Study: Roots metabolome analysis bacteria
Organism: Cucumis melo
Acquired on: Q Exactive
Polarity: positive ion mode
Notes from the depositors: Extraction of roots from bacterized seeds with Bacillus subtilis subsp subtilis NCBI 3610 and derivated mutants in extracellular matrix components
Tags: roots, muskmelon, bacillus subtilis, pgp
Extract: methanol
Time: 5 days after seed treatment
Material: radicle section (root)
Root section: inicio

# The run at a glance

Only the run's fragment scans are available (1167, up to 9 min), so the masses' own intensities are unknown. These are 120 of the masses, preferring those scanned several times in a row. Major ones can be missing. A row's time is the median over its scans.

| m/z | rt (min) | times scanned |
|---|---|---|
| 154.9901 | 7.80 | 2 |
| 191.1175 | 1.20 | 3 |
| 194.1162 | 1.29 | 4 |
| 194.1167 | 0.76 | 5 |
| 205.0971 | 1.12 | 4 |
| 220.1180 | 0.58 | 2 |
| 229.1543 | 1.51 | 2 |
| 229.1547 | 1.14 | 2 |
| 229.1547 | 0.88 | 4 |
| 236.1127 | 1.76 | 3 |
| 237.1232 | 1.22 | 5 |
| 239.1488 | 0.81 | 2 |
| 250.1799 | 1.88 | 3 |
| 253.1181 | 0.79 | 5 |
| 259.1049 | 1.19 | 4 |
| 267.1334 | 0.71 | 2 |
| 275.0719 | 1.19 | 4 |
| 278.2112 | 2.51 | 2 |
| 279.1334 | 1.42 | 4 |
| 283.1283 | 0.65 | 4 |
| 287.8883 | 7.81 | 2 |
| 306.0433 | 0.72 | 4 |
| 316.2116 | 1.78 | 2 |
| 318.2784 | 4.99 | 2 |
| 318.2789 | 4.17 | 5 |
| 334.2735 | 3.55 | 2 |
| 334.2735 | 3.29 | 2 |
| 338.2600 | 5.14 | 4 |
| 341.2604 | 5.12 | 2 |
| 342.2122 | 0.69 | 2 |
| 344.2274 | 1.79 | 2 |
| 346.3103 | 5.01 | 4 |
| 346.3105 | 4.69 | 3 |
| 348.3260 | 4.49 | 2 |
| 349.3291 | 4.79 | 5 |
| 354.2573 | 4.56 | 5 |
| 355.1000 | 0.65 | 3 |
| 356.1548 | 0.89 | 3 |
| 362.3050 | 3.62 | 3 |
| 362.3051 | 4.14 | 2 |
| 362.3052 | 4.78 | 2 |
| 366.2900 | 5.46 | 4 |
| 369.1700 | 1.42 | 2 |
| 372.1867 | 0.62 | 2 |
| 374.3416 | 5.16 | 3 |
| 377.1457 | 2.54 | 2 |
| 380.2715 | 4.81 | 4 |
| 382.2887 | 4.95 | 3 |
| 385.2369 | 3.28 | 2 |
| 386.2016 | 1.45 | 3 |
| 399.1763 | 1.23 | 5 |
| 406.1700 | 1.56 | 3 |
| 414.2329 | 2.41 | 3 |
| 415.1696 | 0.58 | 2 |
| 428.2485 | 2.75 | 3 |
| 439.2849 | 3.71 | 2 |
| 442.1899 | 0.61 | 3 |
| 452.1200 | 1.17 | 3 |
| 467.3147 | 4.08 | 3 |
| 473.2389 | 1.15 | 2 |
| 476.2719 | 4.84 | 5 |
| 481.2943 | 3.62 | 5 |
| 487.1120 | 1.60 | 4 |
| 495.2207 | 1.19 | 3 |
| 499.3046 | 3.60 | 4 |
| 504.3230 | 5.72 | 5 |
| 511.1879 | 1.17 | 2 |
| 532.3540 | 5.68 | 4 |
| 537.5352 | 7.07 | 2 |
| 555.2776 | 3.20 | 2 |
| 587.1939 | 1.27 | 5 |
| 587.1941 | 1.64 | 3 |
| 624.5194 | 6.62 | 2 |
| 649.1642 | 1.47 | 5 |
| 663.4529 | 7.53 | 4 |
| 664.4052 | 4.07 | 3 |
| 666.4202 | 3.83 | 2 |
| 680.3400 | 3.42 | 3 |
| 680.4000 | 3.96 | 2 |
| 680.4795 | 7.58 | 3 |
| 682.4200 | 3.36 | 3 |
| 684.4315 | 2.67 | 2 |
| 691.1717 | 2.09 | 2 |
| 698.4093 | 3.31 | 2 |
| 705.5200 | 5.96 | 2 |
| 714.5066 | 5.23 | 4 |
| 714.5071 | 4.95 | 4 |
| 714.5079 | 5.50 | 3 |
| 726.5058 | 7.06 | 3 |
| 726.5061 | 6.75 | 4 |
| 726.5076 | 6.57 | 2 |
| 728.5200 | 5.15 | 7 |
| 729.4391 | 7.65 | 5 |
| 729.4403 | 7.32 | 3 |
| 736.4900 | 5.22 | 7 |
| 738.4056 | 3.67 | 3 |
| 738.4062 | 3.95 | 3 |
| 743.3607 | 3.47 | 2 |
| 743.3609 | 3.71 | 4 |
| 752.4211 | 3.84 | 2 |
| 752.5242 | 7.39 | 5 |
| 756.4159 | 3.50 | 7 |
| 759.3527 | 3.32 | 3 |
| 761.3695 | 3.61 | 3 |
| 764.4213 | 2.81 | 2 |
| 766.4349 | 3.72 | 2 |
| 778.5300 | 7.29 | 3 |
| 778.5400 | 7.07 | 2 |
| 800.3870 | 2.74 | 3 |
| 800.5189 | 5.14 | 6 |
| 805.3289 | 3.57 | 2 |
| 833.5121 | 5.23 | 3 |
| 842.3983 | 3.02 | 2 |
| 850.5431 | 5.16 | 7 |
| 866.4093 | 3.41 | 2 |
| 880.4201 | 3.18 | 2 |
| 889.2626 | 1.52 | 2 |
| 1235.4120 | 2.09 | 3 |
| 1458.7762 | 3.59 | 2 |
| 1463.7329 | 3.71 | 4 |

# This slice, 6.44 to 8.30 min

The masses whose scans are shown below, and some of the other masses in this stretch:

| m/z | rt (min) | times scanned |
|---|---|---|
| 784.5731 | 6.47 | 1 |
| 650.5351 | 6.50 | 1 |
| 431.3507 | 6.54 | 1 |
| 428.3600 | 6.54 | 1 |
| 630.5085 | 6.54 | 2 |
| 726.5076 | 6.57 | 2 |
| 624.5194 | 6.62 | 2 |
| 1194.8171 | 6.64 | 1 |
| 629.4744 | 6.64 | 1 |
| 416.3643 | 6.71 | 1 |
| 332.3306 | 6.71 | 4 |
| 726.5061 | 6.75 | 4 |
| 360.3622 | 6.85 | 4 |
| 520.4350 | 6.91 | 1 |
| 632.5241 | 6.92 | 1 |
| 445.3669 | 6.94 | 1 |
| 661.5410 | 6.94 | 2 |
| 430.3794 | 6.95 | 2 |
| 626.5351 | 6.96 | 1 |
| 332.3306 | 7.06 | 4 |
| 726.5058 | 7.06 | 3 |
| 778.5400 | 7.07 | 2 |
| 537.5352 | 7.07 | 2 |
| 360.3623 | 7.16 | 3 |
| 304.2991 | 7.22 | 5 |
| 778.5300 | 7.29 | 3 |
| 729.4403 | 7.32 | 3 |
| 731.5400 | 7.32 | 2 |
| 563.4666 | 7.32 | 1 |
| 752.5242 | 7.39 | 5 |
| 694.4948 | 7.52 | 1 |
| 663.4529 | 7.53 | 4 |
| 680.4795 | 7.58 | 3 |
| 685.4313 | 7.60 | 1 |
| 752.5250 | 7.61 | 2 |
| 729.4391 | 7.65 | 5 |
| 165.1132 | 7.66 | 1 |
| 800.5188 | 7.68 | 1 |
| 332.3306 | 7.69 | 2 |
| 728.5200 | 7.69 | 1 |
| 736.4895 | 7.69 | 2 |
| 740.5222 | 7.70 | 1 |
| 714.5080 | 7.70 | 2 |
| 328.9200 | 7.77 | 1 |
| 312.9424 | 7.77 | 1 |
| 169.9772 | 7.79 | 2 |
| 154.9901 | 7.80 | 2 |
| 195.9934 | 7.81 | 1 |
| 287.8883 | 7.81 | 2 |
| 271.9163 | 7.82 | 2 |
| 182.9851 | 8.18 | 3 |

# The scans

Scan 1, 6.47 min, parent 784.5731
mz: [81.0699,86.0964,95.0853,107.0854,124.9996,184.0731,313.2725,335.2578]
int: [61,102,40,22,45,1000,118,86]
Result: Small ions: 86.0964 C5H12N+, 81.0699 C6H9+.

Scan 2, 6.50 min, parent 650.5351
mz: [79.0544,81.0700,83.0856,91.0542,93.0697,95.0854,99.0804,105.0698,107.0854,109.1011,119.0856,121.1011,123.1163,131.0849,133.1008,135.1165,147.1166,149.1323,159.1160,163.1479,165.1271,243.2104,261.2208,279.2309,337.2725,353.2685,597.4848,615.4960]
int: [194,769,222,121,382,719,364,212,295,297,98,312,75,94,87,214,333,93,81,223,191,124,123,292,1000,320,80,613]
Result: Ion C39H72NO6+, likely [M+NH4]+ of C39H68O6; structure open. Confidence 0.96. Likely class: Glycerolipids.
Fragment ions:
m/z 615.4960 C39H67O5+
m/z 597.4848 C39H65O4+
m/z 353.2685 C21H37O4+
m/z 337.2725 C21H37O3+
m/z 279.2309 C18H31O2+
m/z 261.2208 C18H29O+
m/z 243.2104 C18H27+
m/z 165.1271 C11H17O+
m/z 163.1479 C12H19+
m/z 159.1160 C12H15+
m/z 149.1323 C11H17+
m/z 147.1166 C11H15+
m/z 135.1165 C10H15+
m/z 133.1008 C10H13+
m/z 131.0849 C10H11+
m/z 123.1163 C9H15+
m/z 121.1011 C9H13+
m/z 119.0856 C9H11+
m/z 109.1011 C8H13+
m/z 107.0854 C8H11+
m/z 105.0698 C8H9+
m/z 99.0804 C6H11O+
m/z 95.0854 C7H11+
m/z 93.0697 C7H9+
m/z 91.0542 C7H7+
m/z 83.0856 C6H11+
m/z 81.0700 C6H9+
m/z 79.0544 C6H7+

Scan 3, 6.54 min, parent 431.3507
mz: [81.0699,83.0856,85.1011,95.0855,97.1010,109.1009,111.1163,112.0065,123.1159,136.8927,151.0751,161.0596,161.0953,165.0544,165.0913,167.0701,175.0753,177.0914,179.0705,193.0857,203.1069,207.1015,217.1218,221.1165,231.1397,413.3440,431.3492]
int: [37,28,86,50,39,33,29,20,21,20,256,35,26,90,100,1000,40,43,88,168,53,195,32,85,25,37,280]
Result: The ion is C28H47O3+. Confidence 0.99.
Fragment ions:
m/z 431.3492 precursor
m/z 221.1165 C13H17O3+
m/z 207.1015 C12H15O3+
m/z 203.1069 C13H15O2+
m/z 193.0857 C11H13O3+
m/z 179.0705 C10H11O3+
m/z 177.0914 C11H13O2+
m/z 167.0701 C9H11O3+
m/z 165.0913 C10H13O2+
m/z 165.0544 C9H9O3+
m/z 151.0751 C9H11O2+
m/z 95.0855 C7H11+
m/z 85.1011 C6H13+

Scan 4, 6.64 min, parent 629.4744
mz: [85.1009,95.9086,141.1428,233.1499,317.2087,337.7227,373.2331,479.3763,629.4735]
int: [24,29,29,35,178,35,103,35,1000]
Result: Best ion formula, uncertain: C37H66NaO6+.
Fragment ions:
m/z 629.4735 precursor
m/z 373.2331 C21H34NaO4+
m/z 317.2087 C18H30NaO3+
m/z 233.1499 C13H22NaO2+
m/z 85.1009 C6H13+

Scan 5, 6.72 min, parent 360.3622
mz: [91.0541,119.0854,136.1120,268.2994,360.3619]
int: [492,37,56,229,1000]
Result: [M]+ of C25H46N: Cetalkonium, CCCCCCCCCCCCCCCC[N+](C)(C)Cc1ccccc1, or an isomer much like it. Confidence 0.92. Likely class: Benzene and substituted derivatives.
Possible structures for C25H46N [M]+ (probability):
48% Cetalkonium, CCCCCCCCCCCCCCCC[N+](C)(C)Cc1ccccc1
52% other
Fragment ions:
m/z 360.3619 precursor
m/z 268.2994 C18H38N+
m/z 136.1120 C9H14N+
m/z 119.0854 C9H11+
m/z 91.0541 C7H7+

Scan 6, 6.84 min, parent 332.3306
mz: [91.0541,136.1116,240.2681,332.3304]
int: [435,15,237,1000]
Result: Likely Benzyl-dimethyl-tetradecylammonium, CCCCCCCCCCCCCC[N+](C)(C)Cc1ccccc1 or a close isomer (C23H42N, [M]+). Confidence 0.71. Likely class: Benzene and substituted derivatives.
Fragment ions:
m/z 332.3304 precursor
m/z 240.2681 C16H34N+
m/z 91.0541 C7H7+

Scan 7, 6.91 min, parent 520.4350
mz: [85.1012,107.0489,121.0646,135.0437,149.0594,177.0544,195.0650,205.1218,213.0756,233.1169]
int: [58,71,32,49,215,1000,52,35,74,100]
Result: Ion C32H58NO4+, likely [M+NH4]+ of C32H54O4; structure open. Confidence 0.93.
Fragment ions:
m/z 233.1169 C14H17O3+
m/z 195.0650 C10H11O4+
m/z 177.0544 C10H9O3+
m/z 149.0594 C9H9O2+
m/z 135.0437 C8H7O2+
m/z 107.0489 C7H7O+
m/z 85.1012 C6H13+

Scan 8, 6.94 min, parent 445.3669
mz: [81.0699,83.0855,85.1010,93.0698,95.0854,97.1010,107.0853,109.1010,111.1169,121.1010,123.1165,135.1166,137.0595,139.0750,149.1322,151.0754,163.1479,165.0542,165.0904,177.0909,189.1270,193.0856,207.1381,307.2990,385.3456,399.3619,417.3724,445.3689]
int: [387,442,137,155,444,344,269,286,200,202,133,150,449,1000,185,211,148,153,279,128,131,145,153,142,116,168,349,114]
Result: The ion is C29H49O3+. Confidence 0.98.
Fragment ions:
m/z 445.3689 precursor
m/z 417.3724 C28H49O2+
m/z 399.3619 C28H47O+
m/z 385.3456 C27H45O+
m/z 307.2990 C21H39O+
m/z 207.1381 C13H19O2+
m/z 193.0856 C11H13O3+
m/z 189.1270 C13H17O+
m/z 177.0909 C11H13O2+
m/z 165.0904 C10H13O2+
m/z 165.0542 C9H9O3+
m/z 163.1479 C12H19+
m/z 151.0754 C9H11O2+
m/z 149.1322 C11H17+
m/z 139.0750 C8H11O2+
m/z 137.0595 C8H9O2+
m/z 135.1166 C10H15+
m/z 123.1165 C9H15+
m/z 121.1010 C9H13+
m/z 111.1169 C8H15+
m/z 109.1010 C8H13+
m/z 107.0853 C8H11+
m/z 97.1010 C7H13+
m/z 95.0854 C7H11+
m/z 93.0698 C7H9+
m/z 85.1010 C6H13+
m/z 83.0855 C6H11+
m/z 81.0699 C6H9+

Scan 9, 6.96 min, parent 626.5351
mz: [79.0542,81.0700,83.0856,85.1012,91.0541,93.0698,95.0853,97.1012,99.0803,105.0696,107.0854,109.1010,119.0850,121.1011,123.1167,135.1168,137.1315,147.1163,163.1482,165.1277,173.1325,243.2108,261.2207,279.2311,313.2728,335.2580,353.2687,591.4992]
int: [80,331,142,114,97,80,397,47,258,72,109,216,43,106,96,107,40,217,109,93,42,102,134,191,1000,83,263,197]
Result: Best ion formula, uncertain: C37H72NO6+.
Fragment ions:
m/z 591.4992 C37H67O5+
m/z 353.2687 C21H37O4+
m/z 335.2580 C21H35O3+
m/z 313.2728 C19H37O3+
m/z 279.2311 C18H31O2+
m/z 261.2207 C18H29O+
m/z 243.2108 C18H27+
m/z 173.1325 C13H17+
m/z 165.1277 C11H17O+
m/z 163.1482 C12H19+
m/z 147.1163 C11H15+
m/z 137.1315 C10H17+
m/z 135.1168 C10H15+
m/z 123.1167 C9H15+
m/z 121.1011 C9H13+
m/z 119.0850 C9H11+
m/z 109.1010 C8H13+
m/z 107.0854 C8H11+
m/z 105.0696 C8H9+
m/z 99.0803 C6H11O+
m/z 97.1012 C7H13+
m/z 95.0853 C7H11+
m/z 93.0698 C7H9+
m/z 91.0541 C7H7+
m/z 85.1012 C6H13+
m/z 83.0856 C6H11+
m/z 81.0700 C6H9+
m/z 79.0542 C6H7+

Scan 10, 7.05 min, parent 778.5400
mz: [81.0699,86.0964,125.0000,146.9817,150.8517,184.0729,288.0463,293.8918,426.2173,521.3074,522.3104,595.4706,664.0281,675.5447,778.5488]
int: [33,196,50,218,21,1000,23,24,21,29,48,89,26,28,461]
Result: The ion is C42H78NNaO8P+. Confidence 0.97. Likely class: Glycerophospholipids.
Fragment ions:
m/z 146.9817 C2H5NaO4P+
m/z 86.0964 C5H12N+

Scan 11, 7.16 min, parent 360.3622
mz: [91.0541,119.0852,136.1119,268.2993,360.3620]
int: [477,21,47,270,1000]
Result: [M]+ of C25H46N: Cetalkonium, CCCCCCCCCCCCCCCC[N+](C)(C)Cc1ccccc1, or an isomer much like it. Confidence 0.93. Likely class: Benzene and substituted derivatives.
Possible structures for C25H46N [M]+ (probability):
49% Cetalkonium, CCCCCCCCCCCCCCCC[N+](C)(C)Cc1ccccc1
51% other
Fragment ions:
m/z 360.3620 precursor
m/z 268.2993 C18H38N+
m/z 136.1119 C9H14N+
m/z 119.0852 C9H11+
m/z 91.0541 C7H7+

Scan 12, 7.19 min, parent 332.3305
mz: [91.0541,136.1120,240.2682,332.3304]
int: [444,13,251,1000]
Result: [M]+ of C23H42N: Benzyl-dimethyl-tetradecylammonium, CCCCCCCCCCCCCC[N+](C)(C)Cc1ccccc1, or an isomer much like it. Confidence 0.96. Likely class: Benzene and substituted derivatives.
Possible structures for C23H42N [M]+ (probability):
49% Benzyl-dimethyl-tetradecylammonium, CCCCCCCCCCCCCC[N+](C)(C)Cc1ccccc1
51% other
Fragment ions:
m/z 332.3304 precursor
m/z 240.2682 C16H34N+
m/z 91.0541 C7H7+

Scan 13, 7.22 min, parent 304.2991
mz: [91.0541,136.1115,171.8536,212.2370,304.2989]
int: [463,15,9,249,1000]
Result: Ion C21H38N+, likely [M]+ of C21H38N; structure open. Confidence 0.86. Likely class: Benzene and substituted derivatives.
Fragment ions:
m/z 304.2989 precursor
m/z 212.2370 C14H30N+
m/z 91.0541 C7H7+

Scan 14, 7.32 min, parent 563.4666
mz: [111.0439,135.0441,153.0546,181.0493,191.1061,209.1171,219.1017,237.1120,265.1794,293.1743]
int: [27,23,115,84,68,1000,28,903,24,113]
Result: The ion is C35H63O5+. Confidence 0.98.
Fragment ions:
m/z 293.1743 C17H25O4+
m/z 237.1120 C13H17O4+
m/z 209.1171 C12H17O3+
m/z 191.1061 C12H15O2+
m/z 181.0493 C9H9O4+
m/z 153.0546 C8H9O3+

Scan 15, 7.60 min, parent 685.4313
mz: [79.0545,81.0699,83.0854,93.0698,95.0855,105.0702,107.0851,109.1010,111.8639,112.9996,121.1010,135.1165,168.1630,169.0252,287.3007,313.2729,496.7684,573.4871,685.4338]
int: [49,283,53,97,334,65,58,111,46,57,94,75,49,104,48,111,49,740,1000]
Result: Best ion formula, uncertain: C42H63NaO4P+. This ion alone may not settle the call. Confidence 0.78.
Fragment ions:
m/z 685.4338 precursor
m/z 135.1165 C10H15+
m/z 121.1010 C9H13+
m/z 109.1010 C8H13+
m/z 107.0851 C8H11+
m/z 105.0702 C8H9+
m/z 95.0855 C7H11+
m/z 93.0698 C7H9+
m/z 83.0854 C6H11+
m/z 81.0699 C6H9+
m/z 79.0545 C6H7+

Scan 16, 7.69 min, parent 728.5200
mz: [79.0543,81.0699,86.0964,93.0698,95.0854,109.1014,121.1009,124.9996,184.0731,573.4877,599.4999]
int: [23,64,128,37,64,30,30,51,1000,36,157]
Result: Lipid: PC 32:3 (C40H74NO8P, [M+H]+).
Fragment ions:
m/z 599.4999 C39H67O4+
m/z 184.0731 C5H15NO4P+
m/z 124.9996 C2H6O4P+
m/z 95.0854 C7H11+
m/z 86.0964 C5H12N+
m/z 81.0699 C6H9+

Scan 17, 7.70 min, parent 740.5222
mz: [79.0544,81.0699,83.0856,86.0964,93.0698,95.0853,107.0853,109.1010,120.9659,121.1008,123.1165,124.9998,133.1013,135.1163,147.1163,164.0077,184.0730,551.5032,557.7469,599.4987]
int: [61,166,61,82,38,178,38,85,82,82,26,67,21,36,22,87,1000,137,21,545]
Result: The ion is C41H75NO8P+. Confidence 1.00. Likely class: Glycerophospholipids.
Fragment ions:
m/z 551.5032 C35H67O4+
m/z 184.0730 C5H15NO4P+
m/z 124.9998 C2H6O4P+
m/z 121.1008 C9H13+
m/z 109.1010 C8H13+
m/z 95.0853 C7H11+
m/z 86.0964 C5H12N+
m/z 83.0856 C6H11+
m/z 81.0699 C6H9+
m/z 79.0544 C6H7+

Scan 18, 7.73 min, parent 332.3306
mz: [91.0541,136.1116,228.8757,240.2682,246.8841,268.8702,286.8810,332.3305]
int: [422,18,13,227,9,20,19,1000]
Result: [M]+ of C23H42N: Benzyl-dimethyl-tetradecylammonium, CCCCCCCCCCCCCC[N+](C)(C)Cc1ccccc1, or an isomer much like it. Confidence 0.93. Likely class: Benzene and substituted derivatives.
Fragment ions:
m/z 332.3305 precursor
m/z 240.2682 C16H34N+
m/z 136.1116 C9H14N+
m/z 91.0541 C7H7+

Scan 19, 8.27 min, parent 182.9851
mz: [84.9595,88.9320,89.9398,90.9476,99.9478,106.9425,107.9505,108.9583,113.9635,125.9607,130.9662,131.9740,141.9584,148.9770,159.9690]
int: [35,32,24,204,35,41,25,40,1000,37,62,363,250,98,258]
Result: Reads as inorganic or metal-containing ion. Confidence 0.80.

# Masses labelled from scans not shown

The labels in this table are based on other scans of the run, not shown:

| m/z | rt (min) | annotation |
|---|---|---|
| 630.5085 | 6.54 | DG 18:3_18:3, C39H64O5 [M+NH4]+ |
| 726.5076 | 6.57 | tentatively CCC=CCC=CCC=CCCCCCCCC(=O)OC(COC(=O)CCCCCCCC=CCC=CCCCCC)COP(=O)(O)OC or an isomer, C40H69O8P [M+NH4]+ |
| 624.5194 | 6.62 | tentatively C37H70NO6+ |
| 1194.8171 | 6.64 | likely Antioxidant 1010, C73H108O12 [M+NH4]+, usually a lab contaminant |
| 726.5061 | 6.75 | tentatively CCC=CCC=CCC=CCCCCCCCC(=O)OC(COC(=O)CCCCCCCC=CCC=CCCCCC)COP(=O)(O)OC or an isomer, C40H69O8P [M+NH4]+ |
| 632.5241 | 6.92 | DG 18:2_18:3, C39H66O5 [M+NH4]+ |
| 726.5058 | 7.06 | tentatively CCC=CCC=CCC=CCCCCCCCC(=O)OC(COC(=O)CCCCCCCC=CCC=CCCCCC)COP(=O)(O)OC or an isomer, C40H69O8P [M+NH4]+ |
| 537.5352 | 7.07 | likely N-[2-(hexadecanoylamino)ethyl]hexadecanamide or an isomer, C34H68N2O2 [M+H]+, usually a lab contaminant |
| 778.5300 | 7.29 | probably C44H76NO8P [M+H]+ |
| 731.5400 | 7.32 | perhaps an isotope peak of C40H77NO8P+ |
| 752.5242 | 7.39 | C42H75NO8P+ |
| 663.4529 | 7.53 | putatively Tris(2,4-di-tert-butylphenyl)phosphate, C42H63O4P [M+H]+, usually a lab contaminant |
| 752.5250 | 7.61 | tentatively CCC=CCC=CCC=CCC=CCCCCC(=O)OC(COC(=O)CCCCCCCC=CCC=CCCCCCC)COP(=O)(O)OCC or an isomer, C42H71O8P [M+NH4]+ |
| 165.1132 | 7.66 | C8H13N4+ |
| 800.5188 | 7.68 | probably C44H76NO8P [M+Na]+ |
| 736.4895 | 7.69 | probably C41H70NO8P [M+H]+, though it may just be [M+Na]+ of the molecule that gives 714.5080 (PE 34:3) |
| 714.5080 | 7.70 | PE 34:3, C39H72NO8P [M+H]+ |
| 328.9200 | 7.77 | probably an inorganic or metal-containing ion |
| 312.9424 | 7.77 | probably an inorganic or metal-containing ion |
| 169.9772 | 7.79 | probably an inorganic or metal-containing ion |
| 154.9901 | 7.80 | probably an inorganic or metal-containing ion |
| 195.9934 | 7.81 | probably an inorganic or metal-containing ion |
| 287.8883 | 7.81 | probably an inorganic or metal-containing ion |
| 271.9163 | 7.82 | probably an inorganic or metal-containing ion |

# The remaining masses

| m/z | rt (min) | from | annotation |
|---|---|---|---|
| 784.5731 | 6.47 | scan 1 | unlabelled |
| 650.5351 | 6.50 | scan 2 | probably C39H68O6 [M+NH4]+ |
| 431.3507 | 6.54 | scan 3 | C28H47O3+ |
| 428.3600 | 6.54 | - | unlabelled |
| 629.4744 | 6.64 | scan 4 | tentatively C37H66NaO6+ |
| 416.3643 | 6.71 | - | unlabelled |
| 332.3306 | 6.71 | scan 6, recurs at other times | likely Benzyl-dimethyl-tetradecylammonium or an isomer, C23H42N [M]+, usually a lab contaminant (perhaps background, or a peak's tail) |
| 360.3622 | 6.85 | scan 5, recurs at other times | Cetalkonium or an isomer, C25H46N [M]+, usually a lab contaminant (perhaps background, or a peak's tail) |
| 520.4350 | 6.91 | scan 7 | probably C32H54O4 [M+NH4]+ |
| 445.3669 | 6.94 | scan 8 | C29H49O3+ |
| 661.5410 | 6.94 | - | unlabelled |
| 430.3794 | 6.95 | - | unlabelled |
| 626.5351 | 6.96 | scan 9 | tentatively C37H72NO6+ |
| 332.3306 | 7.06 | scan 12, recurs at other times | Benzyl-dimethyl-tetradecylammonium or an isomer, C23H42N [M]+, usually a lab contaminant (perhaps background, or a peak's tail) |
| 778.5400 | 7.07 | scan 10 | C42H78NNaO8P+ |
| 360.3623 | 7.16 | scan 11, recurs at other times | Cetalkonium or an isomer, C25H46N [M]+, usually a lab contaminant (perhaps background, or a peak's tail) |
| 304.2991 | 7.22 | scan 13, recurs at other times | probably C21H38N [M]+ (perhaps background, or a peak's tail) |
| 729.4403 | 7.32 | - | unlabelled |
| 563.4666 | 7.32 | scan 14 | C35H63O5+ |
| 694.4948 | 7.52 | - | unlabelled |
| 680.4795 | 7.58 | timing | probably [M+NH4]+ of the molecule that gives 663.4529 (putatively Tris(2,4-di-tert-butylphenyl)phosphate), usually a lab contaminant |
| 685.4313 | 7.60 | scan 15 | tentatively C42H63NaO4P+ |
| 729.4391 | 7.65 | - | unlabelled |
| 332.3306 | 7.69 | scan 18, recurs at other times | Benzyl-dimethyl-tetradecylammonium or an isomer, C23H42N [M]+, usually a lab contaminant (perhaps background, or a peak's tail) |
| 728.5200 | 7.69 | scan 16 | PC 32:3, C40H74NO8P [M+H]+ |
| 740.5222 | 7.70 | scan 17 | C41H75NO8P+ |
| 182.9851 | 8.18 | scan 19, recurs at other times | probably an inorganic or metal-containing ion (perhaps background, or a peak's tail) |

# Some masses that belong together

- At 7.53 min, 2 masses probably come from one molecule, putatively Tris(2,4-di-tert-butylphenyl)phosphate (C42H63O4P), usually a lab contaminant: 663.4529 [M+H]+ and 680.4795 [M+NH4]+.